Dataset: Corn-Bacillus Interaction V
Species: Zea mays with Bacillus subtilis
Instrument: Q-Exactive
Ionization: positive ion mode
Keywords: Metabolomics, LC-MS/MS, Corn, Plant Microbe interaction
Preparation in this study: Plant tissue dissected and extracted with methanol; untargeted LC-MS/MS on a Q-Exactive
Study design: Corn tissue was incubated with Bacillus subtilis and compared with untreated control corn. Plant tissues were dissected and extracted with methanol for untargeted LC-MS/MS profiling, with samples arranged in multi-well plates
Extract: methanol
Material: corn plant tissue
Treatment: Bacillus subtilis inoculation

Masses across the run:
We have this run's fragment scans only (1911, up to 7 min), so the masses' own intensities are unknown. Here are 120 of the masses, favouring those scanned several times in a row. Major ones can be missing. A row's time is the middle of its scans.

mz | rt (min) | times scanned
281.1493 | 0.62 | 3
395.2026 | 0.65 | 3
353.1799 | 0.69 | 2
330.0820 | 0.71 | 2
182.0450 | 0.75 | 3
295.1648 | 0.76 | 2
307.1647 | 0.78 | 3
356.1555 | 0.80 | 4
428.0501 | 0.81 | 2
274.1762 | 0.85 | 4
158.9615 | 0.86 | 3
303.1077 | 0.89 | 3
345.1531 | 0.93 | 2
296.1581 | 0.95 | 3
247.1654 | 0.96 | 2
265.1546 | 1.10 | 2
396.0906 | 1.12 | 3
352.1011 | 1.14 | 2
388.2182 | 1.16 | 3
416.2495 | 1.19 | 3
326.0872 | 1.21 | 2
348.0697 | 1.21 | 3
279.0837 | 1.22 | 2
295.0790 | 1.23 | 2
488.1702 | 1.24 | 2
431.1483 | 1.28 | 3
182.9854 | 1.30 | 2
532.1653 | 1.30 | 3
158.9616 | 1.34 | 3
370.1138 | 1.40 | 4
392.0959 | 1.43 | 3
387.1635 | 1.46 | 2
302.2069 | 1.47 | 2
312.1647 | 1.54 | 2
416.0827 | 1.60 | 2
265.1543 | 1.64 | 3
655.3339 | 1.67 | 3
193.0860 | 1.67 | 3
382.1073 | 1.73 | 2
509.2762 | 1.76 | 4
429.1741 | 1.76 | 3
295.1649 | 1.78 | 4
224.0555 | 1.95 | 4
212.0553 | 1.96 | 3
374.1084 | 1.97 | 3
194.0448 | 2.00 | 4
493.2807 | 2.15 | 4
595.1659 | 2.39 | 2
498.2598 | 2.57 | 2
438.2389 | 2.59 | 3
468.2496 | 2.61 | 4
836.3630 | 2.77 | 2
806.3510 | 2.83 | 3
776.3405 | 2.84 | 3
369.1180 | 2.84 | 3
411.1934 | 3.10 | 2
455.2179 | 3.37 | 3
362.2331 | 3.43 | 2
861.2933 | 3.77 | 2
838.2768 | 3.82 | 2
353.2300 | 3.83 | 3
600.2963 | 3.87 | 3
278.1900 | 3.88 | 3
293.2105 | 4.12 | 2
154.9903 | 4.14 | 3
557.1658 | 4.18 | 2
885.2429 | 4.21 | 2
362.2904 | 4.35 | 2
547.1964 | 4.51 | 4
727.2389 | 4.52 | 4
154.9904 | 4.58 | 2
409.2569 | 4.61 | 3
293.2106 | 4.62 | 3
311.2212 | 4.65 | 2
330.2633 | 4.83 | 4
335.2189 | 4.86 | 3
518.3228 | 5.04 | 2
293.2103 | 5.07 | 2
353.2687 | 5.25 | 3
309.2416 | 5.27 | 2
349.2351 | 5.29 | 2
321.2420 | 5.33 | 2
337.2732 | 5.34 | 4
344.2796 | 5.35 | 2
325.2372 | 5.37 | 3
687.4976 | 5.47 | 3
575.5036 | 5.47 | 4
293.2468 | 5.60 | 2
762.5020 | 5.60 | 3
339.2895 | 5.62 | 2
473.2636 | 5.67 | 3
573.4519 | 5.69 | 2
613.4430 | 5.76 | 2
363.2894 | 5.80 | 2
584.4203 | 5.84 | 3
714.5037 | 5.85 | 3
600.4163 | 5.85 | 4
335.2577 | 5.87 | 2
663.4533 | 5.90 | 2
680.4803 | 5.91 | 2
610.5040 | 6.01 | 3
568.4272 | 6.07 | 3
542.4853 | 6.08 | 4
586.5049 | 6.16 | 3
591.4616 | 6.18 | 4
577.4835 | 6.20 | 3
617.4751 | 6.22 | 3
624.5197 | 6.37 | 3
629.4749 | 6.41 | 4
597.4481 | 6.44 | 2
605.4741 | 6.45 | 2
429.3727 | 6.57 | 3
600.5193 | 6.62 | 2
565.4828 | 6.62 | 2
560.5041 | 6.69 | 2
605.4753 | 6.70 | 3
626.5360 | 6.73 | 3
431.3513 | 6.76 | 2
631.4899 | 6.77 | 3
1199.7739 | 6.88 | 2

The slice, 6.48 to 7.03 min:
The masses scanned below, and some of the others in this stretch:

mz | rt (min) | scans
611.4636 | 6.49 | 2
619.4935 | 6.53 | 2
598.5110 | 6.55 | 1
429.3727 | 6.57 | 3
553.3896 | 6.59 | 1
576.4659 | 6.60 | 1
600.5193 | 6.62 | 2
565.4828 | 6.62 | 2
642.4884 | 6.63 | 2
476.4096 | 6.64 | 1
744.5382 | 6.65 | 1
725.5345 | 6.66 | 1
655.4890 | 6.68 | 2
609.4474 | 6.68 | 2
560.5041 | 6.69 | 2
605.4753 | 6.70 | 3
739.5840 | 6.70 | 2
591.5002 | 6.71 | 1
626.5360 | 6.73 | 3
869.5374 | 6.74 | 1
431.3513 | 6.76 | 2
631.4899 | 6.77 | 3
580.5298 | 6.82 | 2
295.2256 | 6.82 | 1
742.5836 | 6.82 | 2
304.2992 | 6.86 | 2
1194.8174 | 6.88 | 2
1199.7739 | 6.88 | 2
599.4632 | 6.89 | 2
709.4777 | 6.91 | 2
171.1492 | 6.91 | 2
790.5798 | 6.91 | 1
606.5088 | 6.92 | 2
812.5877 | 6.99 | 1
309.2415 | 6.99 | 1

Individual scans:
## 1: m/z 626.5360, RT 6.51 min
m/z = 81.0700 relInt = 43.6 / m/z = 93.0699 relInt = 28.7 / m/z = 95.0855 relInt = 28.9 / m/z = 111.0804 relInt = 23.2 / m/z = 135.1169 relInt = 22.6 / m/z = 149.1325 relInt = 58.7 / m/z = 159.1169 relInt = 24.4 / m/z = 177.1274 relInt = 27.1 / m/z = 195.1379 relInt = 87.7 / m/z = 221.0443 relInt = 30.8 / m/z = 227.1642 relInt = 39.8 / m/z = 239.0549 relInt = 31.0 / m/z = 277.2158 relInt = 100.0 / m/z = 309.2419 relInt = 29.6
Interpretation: C37H72NO6+; most likely C37H68O6 as [M+NH4]+. No structure assigned. (p = 0.75).
Peaks: m/z 81.0700 C6H9+ | m/z 93.0699 C7H9+ | m/z 95.0855 C7H11+ | m/z 111.0804 C7H11O+ | m/z 135.1169 C10H15+ | m/z 149.1325 C11H17+ | m/z 159.1169 C12H15+ | m/z 177.1274 C12H17O+ | m/z 195.1379 C12H19O2+ | m/z 227.1642 C13H23O3+ | m/z 277.2158 C18H29O2+ | m/z 309.2419 C19H33O3+

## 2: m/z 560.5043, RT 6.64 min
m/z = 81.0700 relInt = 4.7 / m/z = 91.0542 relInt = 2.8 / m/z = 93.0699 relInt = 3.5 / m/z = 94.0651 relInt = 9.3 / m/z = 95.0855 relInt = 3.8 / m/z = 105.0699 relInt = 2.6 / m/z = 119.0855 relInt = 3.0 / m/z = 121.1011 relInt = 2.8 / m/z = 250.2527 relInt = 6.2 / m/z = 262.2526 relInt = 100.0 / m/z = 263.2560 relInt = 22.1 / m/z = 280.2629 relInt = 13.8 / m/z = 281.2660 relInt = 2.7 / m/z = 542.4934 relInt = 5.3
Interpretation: C36H66NO3+; most likely C36H65NO3 as [M+H]+. No structure assigned. (p = 0.96). Class: Sphingolipids.
Peaks: m/z 81.0700 C6H9+ | m/z 94.0651 C6H8N+ | m/z 250.2527 C17H32N+ | m/z 262.2526 C18H32N+ | m/z 280.2629 C18H34NO+ | m/z 542.4934 C36H64NO2+ (H2O lost)

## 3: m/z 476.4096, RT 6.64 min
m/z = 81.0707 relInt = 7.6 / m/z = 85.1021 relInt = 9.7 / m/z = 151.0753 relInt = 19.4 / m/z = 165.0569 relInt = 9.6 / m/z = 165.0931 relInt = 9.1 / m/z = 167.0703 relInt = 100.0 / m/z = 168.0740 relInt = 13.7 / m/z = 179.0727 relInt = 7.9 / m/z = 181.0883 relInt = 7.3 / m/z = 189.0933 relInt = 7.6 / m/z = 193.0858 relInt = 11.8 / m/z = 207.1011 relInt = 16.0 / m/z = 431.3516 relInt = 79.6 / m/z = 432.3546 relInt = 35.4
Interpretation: Neutral losses: C2H7N to 431.3516. Small ions: 85.1021 C6H13+, 81.0707 C6H9+.

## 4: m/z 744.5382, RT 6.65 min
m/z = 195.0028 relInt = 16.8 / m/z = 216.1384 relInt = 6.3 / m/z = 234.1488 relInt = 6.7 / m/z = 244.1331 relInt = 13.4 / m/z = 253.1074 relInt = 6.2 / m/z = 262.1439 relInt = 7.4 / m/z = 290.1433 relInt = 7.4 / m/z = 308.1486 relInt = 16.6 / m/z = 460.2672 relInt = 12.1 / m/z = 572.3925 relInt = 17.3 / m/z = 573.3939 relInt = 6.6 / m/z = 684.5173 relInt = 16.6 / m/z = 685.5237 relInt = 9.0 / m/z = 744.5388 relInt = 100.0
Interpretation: Neutral losses: C2H4O2 to 684.5173.

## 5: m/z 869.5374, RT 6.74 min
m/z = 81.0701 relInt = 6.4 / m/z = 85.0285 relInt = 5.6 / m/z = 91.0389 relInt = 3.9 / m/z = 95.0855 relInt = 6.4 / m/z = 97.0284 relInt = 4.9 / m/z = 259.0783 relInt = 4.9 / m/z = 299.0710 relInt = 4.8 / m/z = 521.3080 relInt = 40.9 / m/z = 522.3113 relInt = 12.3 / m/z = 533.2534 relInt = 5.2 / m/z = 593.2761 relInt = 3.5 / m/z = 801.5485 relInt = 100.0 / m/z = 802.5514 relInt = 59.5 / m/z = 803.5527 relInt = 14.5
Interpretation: Small ions: 95.0855 C7H11+, 85.0285 C4H5O2+, 81.0701 C6H9+.

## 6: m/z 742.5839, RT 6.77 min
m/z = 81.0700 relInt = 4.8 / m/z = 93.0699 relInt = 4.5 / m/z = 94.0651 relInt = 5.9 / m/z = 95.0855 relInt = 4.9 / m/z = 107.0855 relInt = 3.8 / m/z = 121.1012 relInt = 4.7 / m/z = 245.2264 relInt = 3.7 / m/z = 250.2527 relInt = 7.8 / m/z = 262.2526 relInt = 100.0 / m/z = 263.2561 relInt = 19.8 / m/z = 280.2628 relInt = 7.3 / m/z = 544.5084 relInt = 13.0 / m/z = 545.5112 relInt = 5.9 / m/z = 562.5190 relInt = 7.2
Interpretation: Lipid HexCer 36:2;O3 (C42H79NO9, [M+H]+); chains and positions are not fixed. (p = 0.97).
Peaks: m/z 81.0700 C6H9+ | m/z 93.0699 C7H9+ | m/z 94.0651 C6H8N+ | m/z 95.0855 C7H11+ | m/z 121.1012 C9H13+ | m/z 250.2527 C17H32N+ | m/z 262.2526 C18H32N+ | m/z 280.2628 C18H34NO+ | m/z 544.5084 C36H66NO2+ | m/z 562.5190 C36H68NO3+

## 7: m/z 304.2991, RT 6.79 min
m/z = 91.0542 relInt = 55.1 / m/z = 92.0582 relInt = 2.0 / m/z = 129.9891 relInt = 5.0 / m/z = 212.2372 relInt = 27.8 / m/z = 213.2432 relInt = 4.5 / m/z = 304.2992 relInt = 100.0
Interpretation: Benzododecinium, CCCCCCCCCCCC[N+](C)(C)Cc1ccccc1 or a close isomer (C21H38N, [M]+). (p = 0.94). Class: Benzene and substituted derivatives.
Peaks: m/z 91.0542 C7H7+ | m/z 212.2372 C14H30N+ (C7H8 lost) | m/z 304.2992 precursor

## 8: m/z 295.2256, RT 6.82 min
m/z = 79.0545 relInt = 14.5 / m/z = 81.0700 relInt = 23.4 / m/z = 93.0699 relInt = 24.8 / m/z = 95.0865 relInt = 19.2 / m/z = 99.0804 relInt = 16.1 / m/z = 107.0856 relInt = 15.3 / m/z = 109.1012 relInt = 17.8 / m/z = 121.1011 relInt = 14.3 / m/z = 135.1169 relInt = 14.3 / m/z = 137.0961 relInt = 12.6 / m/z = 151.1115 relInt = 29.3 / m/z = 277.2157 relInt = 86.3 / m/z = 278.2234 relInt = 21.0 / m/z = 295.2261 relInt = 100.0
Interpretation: Composition C18H31O3+; not identified further. (p = 1.00). Class: Fatty Acyls.
Peaks: m/z 79.0545 C6H7+ | m/z 81.0700 C6H9+ | m/z 93.0699 C7H9+ | m/z 95.0865 C7H11+ | m/z 99.0804 C6H11O+ | m/z 107.0856 C8H11+ | m/z 109.1012 C8H13+ | m/z 121.1011 C9H13+ | m/z 135.1169 C10H15+ | m/z 137.0961 C9H13O+ | m/z 151.1115 C10H15O+ | m/z 277.2157 C18H29O2+ (H2O lost) | m/z 278.2234 C18H30O2+• | m/z 295.2261 precursor

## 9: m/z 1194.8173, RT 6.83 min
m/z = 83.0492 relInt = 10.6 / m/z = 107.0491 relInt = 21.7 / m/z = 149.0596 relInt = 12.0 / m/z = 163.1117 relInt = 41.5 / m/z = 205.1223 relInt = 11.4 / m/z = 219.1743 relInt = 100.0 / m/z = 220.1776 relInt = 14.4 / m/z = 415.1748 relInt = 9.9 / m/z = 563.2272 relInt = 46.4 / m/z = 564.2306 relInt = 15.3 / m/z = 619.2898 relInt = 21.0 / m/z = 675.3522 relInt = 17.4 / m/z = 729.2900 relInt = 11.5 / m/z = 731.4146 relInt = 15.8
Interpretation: Likely Antioxidant 1010, CC(C)(C)c1cc(CCC(=O)OCC(COC(=O)CCc2cc(C(C)(C)C)c(O)c(C(C)(C)C)c2)(COC(=O)CCc2cc(C(C)(C)C)c(O)c(C(C)(C)C)c2)COC(=O)CCc2cc(C(C)(C)C)c(O)c(C(C)(C)C)c2)cc(C(C)(C)C)c1O (C73H108O12, [M+NH4]+). (p = 0.84).
Peaks: m/z 83.0492 C5H7O+ | m/z 107.0491 C7H7O+ hydroxybenzyl | m/z 149.0596 C9H9O2+ | m/z 163.1117 C11H15O+ | m/z 205.1223 C13H17O2+ | m/z 219.1743 C15H23O+ from *Cc1cc(C(C)(C)C)c(O)c(C(C)(C)C)c1 | m/z 415.1748 C23H27O7+ | m/z 675.3522 C40H51O9+ | m/z 729.2900 C41H45O12+ | m/z 731.4146 C44H59O9+
Possible structures for C73H108O12 [M+NH4]+ (probability): Antioxidant 1010, CC(C)(C)c1cc(CCC(=O)OCC(COC(=O)CCc2cc(C(C)(C)C)c(O)c(C(C)(C)C)c2)(COC(=O)CCc2cc(C(C)(C)C)c(O)c(C(C)(C)C)c2)COC(=O)CCc2cc(C(C)(C)C)c(O)c(C(C)(C)C)c2)cc(C(C)(C)C)c1O, p=0.84 | other, p=0.16

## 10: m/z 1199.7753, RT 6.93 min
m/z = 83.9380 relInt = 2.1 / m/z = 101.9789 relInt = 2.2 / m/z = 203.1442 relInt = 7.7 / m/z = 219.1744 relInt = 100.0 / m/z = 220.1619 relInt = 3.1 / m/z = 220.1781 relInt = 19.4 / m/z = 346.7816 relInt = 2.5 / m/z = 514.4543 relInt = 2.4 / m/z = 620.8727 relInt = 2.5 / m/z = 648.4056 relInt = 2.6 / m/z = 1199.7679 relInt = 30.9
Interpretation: Elutes with scan 9, and together they fit one molecule, C73H108O12, as [M+NH4]+ there and [M+Na]+ here. [M+Na]+ of C73H108O12: Antioxidant 1010, CC(C)(C)c1cc(CCC(=O)OCC(COC(=O)CCc2cc(C(C)(C)C)c(O)c(C(C)(C)C)c2)(COC(=O)CCc2cc(C(C)(C)C)c(O)c(C(C)(C)C)c2)COC(=O)CCc2cc(C(C)(C)C)c(O)c(C(C)(C)C)c2)cc(C(C)(C)C)c1O. (p = 0.95).
Peaks: m/z 203.1442 C14H19O+ | m/z 219.1744 C15H23O+ from *Cc1cc(C(C)(C)C)c(O)c(C(C)(C)C)c1 | m/z 1199.7679 precursor
Possible structures for C73H108O12 [M+Na]+ (probability): Antioxidant 1010, CC(C)(C)c1cc(CCC(=O)OCC(COC(=O)CCc2cc(C(C)(C)C)c(O)c(C(C)(C)C)c2)(COC(=O)CCc2cc(C(C)(C)C)c(O)c(C(C)(C)C)c2)COC(=O)CCc2cc(C(C)(C)C)c(O)c(C(C)(C)C)c2)cc(C(C)(C)C)c1O, p=0.95 | other, p=0.05

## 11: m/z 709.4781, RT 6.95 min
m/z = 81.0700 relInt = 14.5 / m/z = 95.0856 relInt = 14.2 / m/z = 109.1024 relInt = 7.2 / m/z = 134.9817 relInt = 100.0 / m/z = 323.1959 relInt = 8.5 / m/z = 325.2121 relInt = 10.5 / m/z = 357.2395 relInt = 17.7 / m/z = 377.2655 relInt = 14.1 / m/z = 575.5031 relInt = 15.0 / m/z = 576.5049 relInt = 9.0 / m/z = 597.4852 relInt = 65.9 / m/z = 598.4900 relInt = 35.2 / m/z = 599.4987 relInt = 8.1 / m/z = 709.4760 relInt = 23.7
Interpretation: C38H71NaO8P+; most likely C38H71O8P as [M+Na]+. No structure assigned. (p = 0.93). Class: Glycerophospholipids.
Peaks: m/z 81.0700 C6H9+ | m/z 95.0856 C7H11+ | m/z 134.9817 CH5NaO4P+ | m/z 377.2655 C21H38NaO4+ | m/z 598.4900 C37H67NaO4+• | m/z 599.4987 C37H68NaO4+ | m/z 709.4760 precursor

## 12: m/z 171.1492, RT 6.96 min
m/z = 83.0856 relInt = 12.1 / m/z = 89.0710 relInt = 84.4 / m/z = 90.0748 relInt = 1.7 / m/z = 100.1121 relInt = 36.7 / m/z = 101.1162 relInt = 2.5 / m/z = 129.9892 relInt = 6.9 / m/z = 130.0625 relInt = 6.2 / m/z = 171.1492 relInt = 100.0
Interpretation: C9H19N2O+; most likely C9H18N2O as [M+H]+. No structure assigned. (p = 0.97).
Peaks: m/z 83.0856 C6H11+ (C3H8N2O lost) | m/z 89.0710 C3H9N2O+ (C6H10 lost) | m/z 100.1121 C6H14N+ (C3H5NO lost) | m/z 171.1492 precursor
Possible structures for C9H18N2O [M+H]+ (probability): 1-Cyclohexyl-3-ethylurea, CCNC(=O)NC1CCCCC1, p=0.24 | 2-amino-N-cyclohexylpropanamide, CC(N)C(=O)NC1CCCCC1, p=0.07 | other, p=0.69

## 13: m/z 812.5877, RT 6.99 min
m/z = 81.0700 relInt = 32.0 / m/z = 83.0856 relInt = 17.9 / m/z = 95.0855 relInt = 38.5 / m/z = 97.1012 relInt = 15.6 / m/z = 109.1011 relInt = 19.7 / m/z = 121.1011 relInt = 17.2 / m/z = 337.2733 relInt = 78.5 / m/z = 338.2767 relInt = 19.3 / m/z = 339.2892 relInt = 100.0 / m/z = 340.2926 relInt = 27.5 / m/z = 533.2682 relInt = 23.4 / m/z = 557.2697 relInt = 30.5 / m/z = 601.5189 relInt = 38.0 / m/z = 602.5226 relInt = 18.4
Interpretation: Small ions: 121.1011 C9H13+, 109.1011 C8H13+, 97.1012 C7H13+, 95.0855 C7H11+, 83.0856 C6H11+, 81.0700 C6H9+.

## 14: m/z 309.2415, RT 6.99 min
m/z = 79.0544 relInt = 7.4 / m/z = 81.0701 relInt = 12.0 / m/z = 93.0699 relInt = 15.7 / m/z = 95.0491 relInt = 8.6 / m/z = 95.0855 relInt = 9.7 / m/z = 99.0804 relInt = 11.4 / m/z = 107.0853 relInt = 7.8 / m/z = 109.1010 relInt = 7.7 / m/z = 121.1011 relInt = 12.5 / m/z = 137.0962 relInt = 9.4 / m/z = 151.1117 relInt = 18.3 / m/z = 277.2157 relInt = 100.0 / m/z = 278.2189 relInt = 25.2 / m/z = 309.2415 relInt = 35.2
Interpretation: Composition C19H33O3+; not identified further. (p = 1.00). Class: Fatty Acyls.
Peaks: m/z 79.0544 C6H7+ | m/z 81.0701 C6H9+ | m/z 93.0699 C7H9+ | m/z 95.0491 C6H7O+ | m/z 95.0855 C7H11+ | m/z 99.0804 C6H11O+ | m/z 107.0853 C8H11+ | m/z 109.1010 C8H13+ | m/z 121.1011 C9H13+ | m/z 137.0962 C9H13O+ | m/z 151.1117 C10H15O+ | m/z 277.2157 C18H29O2+ (CH4O lost) | m/z 309.2415 precursor

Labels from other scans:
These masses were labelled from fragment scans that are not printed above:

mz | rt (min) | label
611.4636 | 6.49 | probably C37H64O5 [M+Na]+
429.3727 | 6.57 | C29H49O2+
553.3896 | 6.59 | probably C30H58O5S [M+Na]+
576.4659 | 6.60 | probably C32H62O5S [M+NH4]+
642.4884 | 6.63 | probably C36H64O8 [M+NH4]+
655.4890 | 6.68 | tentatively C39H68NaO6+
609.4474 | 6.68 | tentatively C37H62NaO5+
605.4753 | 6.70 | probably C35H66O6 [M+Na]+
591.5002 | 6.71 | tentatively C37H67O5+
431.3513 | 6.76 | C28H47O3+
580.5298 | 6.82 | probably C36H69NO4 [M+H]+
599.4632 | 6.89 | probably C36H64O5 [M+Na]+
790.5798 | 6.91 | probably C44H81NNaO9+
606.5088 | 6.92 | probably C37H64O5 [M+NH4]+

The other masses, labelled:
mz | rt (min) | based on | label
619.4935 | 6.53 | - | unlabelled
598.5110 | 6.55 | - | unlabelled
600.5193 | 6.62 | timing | probably [M+NH4]+ of the molecule that gives 605.4753 (C35H66O6)
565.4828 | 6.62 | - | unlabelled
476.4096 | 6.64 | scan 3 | unlabelled
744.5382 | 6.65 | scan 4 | unlabelled
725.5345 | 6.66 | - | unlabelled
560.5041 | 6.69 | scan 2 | probably C36H65NO3 [M+H]+
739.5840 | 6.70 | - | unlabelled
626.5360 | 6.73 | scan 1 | probably C37H68O6 [M+NH4]+
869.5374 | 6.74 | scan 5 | unlabelled
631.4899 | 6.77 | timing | probably [M+Na]+ of the molecule that gives 626.5360 (C37H68O6)
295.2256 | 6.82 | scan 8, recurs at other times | C18H31O3+ (perhaps background, or a peak's tail)
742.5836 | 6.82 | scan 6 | HexCer 36:2;O3, C42H79NO9 [M+H]+
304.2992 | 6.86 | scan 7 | Benzododecinium or an isomer, C21H38N [M]+, usually a lab contaminant
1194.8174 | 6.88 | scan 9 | likely Antioxidant 1010, C73H108O12 [M+NH4]+, usually a lab contaminant
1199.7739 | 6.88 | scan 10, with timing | probably [M+Na]+ of the molecule that gives 1194.8174 (likely Antioxidant 1010), usually a lab contaminant
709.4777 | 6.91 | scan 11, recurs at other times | probably C38H71O8P [M+Na]+ (perhaps background, or a peak's tail)
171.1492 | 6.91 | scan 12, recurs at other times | probably C9H18N2O [M+H]+ (perhaps background, or a peak's tail)
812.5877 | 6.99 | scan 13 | unlabelled
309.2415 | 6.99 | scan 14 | C19H33O3+

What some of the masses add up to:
- At 6.70 min, 2 masses probably come from one molecule, C35H66O6: 605.4753 [M+Na]+ and 600.5193 [M+NH4]+.
- At 6.73 min, 2 masses probably come from one molecule, C37H68O6: 626.5360 [M+NH4]+ and 631.4899 [M+Na]+.
- At 6.88 min, 2 masses probably come from one molecule, likely Antioxidant 1010 (C73H108O12), usually a lab contaminant: 1194.8174 [M+NH4]+ and 1199.7739 [M+Na]+.